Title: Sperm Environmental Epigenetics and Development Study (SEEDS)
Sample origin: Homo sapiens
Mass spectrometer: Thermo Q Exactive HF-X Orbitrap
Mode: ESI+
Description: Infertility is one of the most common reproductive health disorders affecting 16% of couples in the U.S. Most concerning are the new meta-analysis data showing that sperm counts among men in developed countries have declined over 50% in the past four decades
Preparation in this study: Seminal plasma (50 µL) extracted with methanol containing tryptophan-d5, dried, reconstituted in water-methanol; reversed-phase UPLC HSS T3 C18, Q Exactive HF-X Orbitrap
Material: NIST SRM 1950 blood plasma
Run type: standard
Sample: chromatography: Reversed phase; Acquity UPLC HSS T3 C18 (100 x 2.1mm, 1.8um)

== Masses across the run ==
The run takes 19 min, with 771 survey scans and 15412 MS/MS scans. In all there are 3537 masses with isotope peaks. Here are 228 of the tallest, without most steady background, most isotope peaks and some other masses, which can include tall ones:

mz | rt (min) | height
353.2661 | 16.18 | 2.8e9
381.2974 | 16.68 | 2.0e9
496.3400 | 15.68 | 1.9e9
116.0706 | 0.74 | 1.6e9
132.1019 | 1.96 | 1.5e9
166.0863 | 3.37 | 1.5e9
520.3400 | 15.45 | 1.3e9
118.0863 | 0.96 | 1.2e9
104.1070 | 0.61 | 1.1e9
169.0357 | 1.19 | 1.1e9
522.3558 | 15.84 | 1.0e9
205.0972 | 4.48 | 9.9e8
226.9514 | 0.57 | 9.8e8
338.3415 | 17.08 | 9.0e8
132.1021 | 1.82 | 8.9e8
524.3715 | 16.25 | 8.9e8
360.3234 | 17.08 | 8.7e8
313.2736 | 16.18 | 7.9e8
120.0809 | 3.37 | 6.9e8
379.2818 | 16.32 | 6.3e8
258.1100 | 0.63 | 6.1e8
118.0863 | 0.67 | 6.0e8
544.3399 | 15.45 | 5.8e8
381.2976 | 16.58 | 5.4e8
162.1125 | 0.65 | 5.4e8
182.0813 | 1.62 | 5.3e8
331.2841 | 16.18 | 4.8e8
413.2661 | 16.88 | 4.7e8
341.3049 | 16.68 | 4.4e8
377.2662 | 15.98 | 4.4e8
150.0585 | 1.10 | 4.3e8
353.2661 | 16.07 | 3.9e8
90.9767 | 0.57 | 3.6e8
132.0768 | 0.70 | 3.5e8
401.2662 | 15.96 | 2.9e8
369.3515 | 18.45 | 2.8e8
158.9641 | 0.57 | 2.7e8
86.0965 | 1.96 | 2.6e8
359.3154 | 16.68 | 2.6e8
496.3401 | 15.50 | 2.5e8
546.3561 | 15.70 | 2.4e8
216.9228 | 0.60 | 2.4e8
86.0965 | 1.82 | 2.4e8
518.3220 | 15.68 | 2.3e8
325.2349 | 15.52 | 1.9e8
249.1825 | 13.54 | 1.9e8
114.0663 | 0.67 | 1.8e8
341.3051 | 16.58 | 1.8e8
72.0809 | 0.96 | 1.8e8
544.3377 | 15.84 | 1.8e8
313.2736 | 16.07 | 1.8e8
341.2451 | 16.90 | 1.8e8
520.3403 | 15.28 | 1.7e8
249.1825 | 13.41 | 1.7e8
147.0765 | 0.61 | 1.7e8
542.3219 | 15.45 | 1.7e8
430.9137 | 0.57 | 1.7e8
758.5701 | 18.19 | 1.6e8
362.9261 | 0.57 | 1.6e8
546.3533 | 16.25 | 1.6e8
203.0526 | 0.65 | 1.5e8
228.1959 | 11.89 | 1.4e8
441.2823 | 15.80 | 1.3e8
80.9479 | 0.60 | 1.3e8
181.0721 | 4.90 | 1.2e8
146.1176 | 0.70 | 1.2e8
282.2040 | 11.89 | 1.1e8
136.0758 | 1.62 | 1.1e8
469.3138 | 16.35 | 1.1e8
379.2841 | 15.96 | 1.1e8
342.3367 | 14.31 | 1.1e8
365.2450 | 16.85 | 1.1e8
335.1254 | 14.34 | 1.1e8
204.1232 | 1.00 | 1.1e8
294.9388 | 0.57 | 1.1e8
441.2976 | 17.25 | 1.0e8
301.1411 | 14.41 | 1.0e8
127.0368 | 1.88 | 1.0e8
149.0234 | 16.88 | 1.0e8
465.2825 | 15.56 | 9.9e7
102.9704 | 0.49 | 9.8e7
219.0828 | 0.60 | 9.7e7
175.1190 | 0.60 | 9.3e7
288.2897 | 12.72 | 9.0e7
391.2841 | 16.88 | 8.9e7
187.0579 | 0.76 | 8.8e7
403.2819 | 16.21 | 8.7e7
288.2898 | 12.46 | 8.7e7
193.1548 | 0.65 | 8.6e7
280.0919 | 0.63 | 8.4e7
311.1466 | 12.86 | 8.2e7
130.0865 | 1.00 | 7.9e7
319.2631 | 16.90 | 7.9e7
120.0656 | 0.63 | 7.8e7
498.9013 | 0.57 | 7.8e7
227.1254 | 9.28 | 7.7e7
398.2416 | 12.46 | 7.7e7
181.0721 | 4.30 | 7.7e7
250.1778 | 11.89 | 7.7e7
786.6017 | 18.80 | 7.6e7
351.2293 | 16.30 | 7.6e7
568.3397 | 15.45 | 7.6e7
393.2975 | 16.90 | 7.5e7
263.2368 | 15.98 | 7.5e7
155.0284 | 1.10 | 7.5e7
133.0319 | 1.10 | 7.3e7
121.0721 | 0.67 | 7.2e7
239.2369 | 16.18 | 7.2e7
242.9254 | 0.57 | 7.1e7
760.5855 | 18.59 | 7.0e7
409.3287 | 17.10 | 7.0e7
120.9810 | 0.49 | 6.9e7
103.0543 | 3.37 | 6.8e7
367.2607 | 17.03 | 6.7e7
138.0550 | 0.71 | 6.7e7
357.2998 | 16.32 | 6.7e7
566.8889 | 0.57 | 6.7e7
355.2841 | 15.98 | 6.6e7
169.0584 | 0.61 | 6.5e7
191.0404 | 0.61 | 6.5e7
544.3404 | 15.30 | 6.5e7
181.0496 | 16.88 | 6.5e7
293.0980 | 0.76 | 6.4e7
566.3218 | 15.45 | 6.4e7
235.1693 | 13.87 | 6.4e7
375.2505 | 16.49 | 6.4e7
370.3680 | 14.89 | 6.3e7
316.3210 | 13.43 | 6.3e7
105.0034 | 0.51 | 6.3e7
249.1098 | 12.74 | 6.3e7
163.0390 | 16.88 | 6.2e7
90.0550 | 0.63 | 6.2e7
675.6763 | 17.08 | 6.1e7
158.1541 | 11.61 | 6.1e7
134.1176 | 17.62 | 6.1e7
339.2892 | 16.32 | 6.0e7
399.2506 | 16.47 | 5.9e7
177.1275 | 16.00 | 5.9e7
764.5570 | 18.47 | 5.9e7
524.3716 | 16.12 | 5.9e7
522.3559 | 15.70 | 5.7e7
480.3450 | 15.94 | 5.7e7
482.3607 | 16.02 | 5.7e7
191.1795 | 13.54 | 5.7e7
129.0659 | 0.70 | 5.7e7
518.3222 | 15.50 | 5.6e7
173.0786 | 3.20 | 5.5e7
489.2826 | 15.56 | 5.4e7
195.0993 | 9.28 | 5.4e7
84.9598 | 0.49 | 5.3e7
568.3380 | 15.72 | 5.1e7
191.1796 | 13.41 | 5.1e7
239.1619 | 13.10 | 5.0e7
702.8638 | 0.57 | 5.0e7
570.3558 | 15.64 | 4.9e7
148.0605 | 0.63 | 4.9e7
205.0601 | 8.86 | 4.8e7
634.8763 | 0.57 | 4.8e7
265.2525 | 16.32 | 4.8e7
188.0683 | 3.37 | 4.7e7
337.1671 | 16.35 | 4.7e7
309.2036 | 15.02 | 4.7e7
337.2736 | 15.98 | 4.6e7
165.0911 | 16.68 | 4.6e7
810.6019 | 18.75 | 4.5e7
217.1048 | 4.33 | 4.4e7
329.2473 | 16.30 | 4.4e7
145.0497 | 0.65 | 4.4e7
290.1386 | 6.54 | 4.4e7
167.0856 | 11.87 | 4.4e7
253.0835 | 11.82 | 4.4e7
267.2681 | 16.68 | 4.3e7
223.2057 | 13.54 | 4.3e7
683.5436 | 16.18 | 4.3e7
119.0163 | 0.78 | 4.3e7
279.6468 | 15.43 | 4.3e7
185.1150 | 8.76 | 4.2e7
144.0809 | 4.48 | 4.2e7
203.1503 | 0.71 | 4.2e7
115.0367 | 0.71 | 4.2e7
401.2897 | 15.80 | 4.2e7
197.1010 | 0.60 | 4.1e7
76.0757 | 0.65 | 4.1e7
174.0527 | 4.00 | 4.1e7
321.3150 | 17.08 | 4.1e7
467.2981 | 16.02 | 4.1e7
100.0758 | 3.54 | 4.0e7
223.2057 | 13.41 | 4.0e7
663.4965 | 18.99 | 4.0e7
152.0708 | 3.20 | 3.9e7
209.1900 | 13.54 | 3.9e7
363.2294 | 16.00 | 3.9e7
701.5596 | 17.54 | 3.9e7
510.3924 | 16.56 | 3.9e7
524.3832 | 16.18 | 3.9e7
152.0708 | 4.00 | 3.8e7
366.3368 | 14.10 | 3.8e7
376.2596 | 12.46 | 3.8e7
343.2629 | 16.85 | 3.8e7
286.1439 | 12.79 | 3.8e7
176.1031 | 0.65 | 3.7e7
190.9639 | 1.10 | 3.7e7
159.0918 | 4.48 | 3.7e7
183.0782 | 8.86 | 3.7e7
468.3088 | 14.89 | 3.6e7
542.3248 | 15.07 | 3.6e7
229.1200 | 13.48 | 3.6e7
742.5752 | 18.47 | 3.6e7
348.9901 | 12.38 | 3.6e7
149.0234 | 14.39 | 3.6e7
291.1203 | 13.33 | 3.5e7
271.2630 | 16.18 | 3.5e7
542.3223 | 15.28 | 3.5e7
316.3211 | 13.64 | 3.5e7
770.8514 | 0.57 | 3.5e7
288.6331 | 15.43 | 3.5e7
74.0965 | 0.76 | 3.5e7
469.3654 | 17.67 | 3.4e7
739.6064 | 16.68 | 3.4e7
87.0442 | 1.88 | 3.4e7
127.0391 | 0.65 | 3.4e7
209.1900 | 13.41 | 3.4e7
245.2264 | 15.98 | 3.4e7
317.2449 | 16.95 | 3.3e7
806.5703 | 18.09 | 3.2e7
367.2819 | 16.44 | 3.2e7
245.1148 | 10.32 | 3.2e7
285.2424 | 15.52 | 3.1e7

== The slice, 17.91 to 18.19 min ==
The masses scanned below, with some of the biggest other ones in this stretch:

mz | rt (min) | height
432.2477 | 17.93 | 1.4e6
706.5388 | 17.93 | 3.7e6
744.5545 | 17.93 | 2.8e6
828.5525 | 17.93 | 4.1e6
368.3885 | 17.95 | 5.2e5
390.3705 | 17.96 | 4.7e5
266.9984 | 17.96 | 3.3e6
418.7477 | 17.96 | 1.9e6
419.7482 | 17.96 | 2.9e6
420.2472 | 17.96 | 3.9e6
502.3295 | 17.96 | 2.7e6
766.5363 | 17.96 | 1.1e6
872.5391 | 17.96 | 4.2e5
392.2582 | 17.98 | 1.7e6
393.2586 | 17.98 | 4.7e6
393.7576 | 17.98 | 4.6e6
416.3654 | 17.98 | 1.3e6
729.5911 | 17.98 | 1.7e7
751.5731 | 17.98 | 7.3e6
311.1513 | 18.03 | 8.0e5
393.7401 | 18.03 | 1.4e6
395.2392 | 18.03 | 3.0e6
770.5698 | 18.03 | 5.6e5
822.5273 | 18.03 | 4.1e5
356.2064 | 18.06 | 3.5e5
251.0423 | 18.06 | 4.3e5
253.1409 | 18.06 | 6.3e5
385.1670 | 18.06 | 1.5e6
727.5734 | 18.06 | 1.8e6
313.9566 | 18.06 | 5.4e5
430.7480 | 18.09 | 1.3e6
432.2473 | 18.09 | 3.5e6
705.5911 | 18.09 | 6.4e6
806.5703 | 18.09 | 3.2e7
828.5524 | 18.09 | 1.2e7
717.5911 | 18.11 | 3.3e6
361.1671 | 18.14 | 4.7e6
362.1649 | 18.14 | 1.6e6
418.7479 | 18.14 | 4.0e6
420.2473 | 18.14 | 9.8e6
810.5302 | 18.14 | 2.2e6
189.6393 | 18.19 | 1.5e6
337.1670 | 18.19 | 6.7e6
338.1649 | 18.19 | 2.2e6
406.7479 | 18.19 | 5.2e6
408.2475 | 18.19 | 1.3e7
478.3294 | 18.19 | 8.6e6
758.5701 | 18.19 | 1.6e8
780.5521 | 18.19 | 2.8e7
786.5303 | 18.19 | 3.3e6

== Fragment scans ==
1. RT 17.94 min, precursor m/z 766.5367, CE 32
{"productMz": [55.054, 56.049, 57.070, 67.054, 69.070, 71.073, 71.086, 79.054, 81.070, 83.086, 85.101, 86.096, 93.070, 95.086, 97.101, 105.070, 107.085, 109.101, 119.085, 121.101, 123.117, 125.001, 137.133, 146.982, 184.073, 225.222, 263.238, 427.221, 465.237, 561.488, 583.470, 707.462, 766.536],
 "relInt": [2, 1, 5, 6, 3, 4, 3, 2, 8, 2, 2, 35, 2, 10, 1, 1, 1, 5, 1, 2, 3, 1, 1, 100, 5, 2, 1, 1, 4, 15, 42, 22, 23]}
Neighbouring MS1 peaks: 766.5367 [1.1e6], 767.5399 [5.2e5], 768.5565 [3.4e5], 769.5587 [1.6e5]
Ion C41H78NNaO8P+, likely [M+Na]+ of C41H78NO8P; structure open. Estimated probability 0.98. Class: Glycerophospholipids.
Fragment ions: 57.070: C4H9+; 67.054: C5H7+; 81.070: C6H9+; 86.096: C5H12N+; 95.086: C7H11+; 109.101: C8H13+; 146.982: C2H5NaO4P+; 707.462: C38H69NaO8P+; 766.536: C41H78NNaO8P+ (precursor)

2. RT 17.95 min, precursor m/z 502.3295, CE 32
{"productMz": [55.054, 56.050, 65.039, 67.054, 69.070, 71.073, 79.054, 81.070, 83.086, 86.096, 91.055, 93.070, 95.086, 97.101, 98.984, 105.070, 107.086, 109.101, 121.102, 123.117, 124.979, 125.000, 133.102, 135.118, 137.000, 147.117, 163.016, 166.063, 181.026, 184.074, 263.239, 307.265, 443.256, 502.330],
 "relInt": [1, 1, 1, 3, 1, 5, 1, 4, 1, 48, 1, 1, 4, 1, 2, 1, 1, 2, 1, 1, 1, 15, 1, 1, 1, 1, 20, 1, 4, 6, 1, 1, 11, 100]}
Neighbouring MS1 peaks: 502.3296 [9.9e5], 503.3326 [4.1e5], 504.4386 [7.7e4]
Ion C26H49NO6P+, likely [M+H]+ of C26H48NO6P; structure open. Estimated probability 0.73.
Fragment ions: 67.054: C5H7+; 81.070: C6H9+; 86.096: C5H12N+; 95.086: C7H11+; 125.000: C2H6O4P+; 163.016: C5H8O4P+; 181.026: C5H10O5P+; 184.074: C5H15NO4P+; 443.256: C23H40O6P+; 502.330: C26H49NO6P+ (precursor)

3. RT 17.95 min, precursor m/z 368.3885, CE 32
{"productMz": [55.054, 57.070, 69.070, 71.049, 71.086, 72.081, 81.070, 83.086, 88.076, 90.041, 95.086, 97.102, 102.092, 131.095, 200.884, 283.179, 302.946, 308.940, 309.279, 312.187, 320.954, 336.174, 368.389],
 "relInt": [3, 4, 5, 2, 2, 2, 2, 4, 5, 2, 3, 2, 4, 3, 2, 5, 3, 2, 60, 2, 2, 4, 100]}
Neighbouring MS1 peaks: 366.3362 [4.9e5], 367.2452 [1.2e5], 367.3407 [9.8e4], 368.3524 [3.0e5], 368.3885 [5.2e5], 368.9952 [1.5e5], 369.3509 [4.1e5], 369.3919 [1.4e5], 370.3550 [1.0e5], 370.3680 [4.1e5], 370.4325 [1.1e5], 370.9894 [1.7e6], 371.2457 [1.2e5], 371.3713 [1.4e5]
Ion formula C24H50NO+; adduct and structure open. This scan alone may not settle the call.

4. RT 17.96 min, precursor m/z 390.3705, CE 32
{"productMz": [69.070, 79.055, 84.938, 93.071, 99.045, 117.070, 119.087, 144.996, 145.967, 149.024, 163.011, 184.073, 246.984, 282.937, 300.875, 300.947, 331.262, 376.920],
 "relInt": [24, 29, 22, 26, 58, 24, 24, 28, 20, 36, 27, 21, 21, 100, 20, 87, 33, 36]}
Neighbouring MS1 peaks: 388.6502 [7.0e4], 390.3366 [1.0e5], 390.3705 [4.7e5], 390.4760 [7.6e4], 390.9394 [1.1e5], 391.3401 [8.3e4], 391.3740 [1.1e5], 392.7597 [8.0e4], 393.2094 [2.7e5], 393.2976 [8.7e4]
Ion formula C24H49NNaO+; adduct and structure open. This ion alone may not settle the call.

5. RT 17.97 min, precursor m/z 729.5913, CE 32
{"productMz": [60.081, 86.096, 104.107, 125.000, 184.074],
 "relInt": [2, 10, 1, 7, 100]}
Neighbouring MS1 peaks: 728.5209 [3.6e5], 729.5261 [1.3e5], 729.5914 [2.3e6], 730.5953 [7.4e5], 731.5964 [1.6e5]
SM 36:2;O2, C41H81N2O6P, [M+H]+; sphingomyelin by its class-specific fragments.
Fragment ions: 86.096: C5H12N+; 125.000: C2H6O4P+; 184.074: C5H15NO4P+

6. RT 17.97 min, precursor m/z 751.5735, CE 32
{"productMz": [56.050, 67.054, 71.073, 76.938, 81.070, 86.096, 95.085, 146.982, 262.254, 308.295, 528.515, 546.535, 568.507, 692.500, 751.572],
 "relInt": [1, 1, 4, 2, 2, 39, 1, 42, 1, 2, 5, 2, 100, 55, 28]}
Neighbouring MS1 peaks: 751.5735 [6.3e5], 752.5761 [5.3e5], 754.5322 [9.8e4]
Comes out with scan 5, and the two masses fit one molecule, C41H81N2O6P, as [M+H]+ there and [M+Na]+ here. So this ion is probably C41H81N2NaO6P+.
Fragment ions: 86.096: C5H12N+; 146.982: C2H5NaO4P+; 528.515: C36H66NO+; 568.507: C36H67NNaO2+; 692.500: C38H72NNaO6P+; 751.572: C41H81N2NaO6P+ (precursor)

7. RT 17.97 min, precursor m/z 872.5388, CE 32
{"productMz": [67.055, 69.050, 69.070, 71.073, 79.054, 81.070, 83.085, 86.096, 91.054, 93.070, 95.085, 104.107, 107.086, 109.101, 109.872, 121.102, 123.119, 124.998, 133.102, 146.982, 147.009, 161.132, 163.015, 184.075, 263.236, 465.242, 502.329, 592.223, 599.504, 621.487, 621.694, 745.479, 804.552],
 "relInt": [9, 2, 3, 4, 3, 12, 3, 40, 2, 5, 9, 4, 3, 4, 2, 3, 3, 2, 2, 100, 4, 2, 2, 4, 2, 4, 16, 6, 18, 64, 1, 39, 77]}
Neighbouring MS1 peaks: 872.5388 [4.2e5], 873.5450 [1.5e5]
Small ions: 95.085 C7H11+, 86.096 C5H12N+, 81.070 C6H9+, 67.055 C5H7+. No formula scored well. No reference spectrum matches.

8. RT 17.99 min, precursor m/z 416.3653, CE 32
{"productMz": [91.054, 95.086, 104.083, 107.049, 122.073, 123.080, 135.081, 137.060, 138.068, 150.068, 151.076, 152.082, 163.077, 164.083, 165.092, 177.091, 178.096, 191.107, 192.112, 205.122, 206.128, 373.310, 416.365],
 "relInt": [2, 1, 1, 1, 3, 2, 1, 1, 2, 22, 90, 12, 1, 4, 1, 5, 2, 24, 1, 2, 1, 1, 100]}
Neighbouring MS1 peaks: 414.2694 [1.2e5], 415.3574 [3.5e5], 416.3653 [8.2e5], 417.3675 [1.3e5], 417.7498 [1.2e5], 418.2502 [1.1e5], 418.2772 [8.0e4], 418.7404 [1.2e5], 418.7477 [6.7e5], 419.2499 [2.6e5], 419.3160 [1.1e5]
Small ions: 152.082 C7H10N3O+. Tentative formulas, best first: C24H51NO2P+, score 0.09. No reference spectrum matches.

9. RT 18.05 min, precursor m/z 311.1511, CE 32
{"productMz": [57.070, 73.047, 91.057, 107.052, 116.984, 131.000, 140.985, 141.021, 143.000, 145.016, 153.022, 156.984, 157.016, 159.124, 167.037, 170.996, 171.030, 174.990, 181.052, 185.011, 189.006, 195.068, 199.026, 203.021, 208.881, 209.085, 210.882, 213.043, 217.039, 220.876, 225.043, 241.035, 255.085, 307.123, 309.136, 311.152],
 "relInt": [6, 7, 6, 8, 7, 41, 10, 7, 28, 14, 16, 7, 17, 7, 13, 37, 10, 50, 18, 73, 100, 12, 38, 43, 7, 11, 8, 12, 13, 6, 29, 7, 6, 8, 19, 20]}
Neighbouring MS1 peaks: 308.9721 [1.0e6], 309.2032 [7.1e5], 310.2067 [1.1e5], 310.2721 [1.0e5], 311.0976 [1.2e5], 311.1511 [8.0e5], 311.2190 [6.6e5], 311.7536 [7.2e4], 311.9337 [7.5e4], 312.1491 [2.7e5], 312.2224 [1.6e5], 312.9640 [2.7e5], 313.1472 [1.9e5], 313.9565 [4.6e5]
Small ions: 159.124 C6H15N4O+, 57.070 C4H9+. No formula scored well. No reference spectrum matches. The spectrum may be mixed.

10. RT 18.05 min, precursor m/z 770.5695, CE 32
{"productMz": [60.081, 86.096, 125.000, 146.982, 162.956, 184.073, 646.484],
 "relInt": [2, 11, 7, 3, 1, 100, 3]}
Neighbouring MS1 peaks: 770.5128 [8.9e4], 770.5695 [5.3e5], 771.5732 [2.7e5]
Best ion formula, uncertain: C43H81NO8P+.
Fragment ions: 86.096: C5H12N+; 125.000: C2H6O4P+; 184.073: C5H15NO4P+

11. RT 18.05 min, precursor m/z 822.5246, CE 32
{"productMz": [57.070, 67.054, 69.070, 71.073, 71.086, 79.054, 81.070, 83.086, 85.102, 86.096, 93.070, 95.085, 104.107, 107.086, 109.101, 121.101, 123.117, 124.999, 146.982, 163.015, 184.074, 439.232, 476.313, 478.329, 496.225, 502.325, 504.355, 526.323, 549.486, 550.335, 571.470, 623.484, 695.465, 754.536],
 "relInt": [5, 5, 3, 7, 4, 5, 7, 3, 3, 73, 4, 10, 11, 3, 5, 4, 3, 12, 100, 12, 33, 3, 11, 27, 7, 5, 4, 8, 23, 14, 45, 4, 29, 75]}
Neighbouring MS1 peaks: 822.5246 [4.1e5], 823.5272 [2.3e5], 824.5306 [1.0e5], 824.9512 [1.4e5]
Small ions: 109.101 C8H13+, 104.107 C5H14NO+, 95.085 C7H11+, 86.096 C5H12N+, 81.070 C6H9+, 67.054 C5H7+. No formula scored well. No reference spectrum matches.

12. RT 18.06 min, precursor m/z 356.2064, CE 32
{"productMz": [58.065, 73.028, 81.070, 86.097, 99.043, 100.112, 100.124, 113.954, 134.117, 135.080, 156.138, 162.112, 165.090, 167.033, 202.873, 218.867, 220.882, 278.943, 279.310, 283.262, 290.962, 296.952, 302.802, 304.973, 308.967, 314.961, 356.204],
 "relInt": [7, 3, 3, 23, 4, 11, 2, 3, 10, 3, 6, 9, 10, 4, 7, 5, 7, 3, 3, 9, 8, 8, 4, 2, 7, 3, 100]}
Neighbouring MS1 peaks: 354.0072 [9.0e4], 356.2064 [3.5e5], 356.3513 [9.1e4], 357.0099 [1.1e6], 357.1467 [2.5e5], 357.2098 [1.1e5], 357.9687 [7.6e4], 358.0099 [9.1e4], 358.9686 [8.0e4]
Small ions: 135.080 C9H11O+, 100.112 C6H14N+, 86.097 C5H12N+, 81.070 C6H9+, 58.065 C3H8N+. Often a marker: 86.097 (leucine or isoleucine immonium); isomers are possible. No formula scored well. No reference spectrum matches.

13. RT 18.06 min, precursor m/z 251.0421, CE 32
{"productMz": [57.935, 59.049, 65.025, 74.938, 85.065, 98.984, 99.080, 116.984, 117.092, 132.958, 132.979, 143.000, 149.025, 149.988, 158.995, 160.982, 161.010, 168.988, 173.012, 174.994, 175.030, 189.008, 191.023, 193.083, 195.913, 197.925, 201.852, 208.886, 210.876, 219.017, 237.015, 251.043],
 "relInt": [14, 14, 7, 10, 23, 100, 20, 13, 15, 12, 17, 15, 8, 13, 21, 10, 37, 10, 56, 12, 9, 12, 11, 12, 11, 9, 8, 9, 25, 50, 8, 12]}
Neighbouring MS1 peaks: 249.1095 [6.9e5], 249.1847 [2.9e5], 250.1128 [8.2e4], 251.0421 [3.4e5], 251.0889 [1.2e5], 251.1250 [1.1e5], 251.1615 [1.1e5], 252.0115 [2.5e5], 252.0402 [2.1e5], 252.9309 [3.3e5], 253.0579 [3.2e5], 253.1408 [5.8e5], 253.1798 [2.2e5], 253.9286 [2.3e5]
Neutral losses: CH4O to 219.017. Small ions: 99.080 C6H11O+, 85.065 C5H9O+, 59.049 C3H7O+. No formula scored well. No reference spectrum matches. The spectrum may be mixed.

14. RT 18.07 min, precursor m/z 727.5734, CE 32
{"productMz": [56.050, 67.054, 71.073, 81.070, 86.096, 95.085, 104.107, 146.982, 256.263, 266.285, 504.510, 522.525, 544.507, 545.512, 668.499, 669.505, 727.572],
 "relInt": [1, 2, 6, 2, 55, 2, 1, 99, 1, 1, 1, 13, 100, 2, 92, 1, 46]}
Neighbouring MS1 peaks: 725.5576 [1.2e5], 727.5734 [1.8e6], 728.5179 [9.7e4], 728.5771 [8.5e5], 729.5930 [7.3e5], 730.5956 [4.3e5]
Ion C39H81N2NaO6P+, likely [M+Na]+ of C39H81N2O6P; structure open. Estimated probability 0.91.
Fragment ions: 86.096: C5H12N+; 146.982: C2H5NaO4P+; 522.525: C34H68NO2+; 544.507: C34H67NNaO2+; 668.499: C36H72NNaO6P+; 727.572: C39H81N2NaO6P+ (precursor)

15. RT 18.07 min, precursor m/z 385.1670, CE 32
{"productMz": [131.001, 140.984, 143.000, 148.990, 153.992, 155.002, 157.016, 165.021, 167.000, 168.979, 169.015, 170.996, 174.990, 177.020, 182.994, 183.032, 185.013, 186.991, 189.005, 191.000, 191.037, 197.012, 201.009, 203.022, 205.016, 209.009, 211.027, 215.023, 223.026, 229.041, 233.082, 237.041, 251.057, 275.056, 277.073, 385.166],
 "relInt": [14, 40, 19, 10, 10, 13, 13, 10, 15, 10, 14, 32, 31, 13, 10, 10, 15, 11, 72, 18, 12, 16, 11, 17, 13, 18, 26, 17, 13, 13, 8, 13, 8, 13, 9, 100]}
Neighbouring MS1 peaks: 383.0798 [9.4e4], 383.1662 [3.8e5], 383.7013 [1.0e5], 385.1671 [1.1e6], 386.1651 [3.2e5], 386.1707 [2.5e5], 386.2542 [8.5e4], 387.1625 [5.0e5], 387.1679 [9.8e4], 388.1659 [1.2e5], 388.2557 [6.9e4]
Likely nickel adduct ion: NiC14H35N2O4S+. Estimated probability 0.56.

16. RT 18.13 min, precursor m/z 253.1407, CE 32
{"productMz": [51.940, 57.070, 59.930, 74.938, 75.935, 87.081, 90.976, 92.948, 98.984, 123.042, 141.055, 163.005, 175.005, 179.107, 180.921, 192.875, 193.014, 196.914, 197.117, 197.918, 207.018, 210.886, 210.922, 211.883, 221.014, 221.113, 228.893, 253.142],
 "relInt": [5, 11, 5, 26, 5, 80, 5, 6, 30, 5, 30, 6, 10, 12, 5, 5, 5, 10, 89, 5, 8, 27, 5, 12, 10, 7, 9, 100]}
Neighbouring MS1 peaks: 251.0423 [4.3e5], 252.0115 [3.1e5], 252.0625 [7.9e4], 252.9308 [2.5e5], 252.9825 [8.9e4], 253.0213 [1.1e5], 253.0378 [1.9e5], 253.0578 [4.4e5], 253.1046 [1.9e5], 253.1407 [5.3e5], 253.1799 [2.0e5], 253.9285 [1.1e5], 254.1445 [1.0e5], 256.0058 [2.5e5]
Small ions: 87.081 C5H11O+, 57.070 C4H9+. No formula scored well. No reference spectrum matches. The spectrum may be mixed.

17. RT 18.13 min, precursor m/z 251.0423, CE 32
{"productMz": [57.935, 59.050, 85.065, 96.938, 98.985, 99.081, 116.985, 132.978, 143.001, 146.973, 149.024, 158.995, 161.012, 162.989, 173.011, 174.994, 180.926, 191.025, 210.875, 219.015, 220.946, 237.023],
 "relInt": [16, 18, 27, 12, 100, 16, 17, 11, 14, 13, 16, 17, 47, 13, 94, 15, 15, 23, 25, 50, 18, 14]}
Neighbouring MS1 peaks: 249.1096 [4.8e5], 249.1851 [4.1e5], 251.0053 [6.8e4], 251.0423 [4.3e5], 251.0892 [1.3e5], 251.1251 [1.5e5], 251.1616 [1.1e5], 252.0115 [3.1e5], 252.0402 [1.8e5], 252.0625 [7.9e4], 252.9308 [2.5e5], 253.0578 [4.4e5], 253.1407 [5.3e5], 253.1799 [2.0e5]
Neutral losses: CH4O to 219.015. Small ions: 99.081 C6H11O+, 85.065 C5H9O+, 59.050 C3H7O+. No formula scored well. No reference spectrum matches. The spectrum may be mixed.

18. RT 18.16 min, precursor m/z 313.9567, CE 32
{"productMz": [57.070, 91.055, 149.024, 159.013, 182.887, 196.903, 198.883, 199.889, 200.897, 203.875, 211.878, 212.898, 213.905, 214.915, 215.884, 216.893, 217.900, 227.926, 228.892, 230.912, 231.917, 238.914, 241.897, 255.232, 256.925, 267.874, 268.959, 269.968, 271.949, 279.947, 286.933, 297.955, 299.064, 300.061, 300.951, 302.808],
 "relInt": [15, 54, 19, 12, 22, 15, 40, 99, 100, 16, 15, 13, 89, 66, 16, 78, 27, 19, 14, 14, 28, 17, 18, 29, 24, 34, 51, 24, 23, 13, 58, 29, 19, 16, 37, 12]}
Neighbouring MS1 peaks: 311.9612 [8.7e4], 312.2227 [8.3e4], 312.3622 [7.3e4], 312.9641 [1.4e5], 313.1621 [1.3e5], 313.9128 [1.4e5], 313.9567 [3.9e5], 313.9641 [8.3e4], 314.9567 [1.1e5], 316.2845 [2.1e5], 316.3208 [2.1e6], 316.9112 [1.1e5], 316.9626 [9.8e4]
Likely inorganic or metal-containing ion. Estimated probability 0.80.

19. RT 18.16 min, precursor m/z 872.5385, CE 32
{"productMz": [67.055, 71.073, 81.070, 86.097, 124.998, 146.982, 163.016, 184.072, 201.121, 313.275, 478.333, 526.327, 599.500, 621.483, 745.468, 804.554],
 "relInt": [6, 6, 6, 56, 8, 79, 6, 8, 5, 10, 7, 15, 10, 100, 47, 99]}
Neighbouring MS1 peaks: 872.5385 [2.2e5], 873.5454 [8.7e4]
Small ions: 86.097 C5H12N+, 81.070 C6H9+, 67.055 C5H7+. No formula scored well. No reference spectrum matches.

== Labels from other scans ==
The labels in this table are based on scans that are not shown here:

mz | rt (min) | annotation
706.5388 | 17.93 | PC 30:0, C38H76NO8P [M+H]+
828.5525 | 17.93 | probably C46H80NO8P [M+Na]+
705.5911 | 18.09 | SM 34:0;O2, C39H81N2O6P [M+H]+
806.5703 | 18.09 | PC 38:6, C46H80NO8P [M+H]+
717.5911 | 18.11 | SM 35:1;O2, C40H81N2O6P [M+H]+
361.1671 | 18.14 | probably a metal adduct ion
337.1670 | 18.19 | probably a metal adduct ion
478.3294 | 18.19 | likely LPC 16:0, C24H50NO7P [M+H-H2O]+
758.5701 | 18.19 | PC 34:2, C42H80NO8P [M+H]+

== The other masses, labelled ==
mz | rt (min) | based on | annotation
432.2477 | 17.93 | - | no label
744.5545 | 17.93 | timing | probably [M+H]+ of the molecule that gives 766.5363 (C41H78NO8P)
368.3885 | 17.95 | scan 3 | probably C24H50NO+
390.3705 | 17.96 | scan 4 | probably C24H49NNaO+
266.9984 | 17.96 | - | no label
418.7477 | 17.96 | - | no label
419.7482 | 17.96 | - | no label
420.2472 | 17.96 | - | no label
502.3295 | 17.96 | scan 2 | probably C26H48NO6P [M+H]+
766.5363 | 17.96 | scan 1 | probably C41H78NO8P [M+Na]+
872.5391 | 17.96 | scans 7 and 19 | no label
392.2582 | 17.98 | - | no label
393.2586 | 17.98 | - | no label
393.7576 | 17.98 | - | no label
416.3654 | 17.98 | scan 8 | no label
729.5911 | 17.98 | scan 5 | SM 36:2;O2, C41H81N2O6P [M+H]+
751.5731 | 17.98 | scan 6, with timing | probably [M+Na]+ of the molecule that gives 729.5911 (SM 36:2;O2)
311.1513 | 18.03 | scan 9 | no label
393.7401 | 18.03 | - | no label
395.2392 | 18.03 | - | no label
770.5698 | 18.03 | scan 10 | tentatively C43H81NO8P+
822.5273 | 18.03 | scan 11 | no label
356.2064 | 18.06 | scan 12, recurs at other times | no label (perhaps background, or a peak's tail)
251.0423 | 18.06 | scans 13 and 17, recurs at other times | no label (perhaps background, or a peak's tail)
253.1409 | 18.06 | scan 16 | no label
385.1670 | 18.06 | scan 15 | probably a nickel adduct ion
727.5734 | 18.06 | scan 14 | probably C39H81N2O6P [M+Na]+
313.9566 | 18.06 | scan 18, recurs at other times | probably an inorganic or metal-containing ion (perhaps background, or a peak's tail)
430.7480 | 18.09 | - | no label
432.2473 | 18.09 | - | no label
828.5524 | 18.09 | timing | probably [M+Na]+ of the molecule that gives 806.5703 (PC 38:6)
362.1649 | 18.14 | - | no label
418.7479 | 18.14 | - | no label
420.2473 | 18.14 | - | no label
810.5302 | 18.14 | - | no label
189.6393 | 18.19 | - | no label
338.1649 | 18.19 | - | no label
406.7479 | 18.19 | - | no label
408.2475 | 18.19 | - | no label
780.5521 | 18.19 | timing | probably [M+Na]+ of the molecule that gives 758.5701 (PC 34:2)
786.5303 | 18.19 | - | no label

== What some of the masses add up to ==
- At 17.96 min, 2 masses probably come from one molecule, C41H78NO8P: 766.5363 [M+Na]+ and 744.5545 [M+H]+.
- At 17.98 min, 2 masses probably come from one molecule, SM 36:2;O2 (C41H81N2O6P): 729.5911 [M+H]+ and 751.5731 [M+Na]+.
- At 18.09 min, 2 masses probably come from one molecule, PC 38:6 (C46H80NO8P): 806.5703 [M+H]+ and 828.5524 [M+Na]+.
- At 18.19 min, 2 masses probably come from one molecule, PC 34:2 (C42H80NO8P): 758.5701 [M+H]+ and 780.5521 [M+Na]+.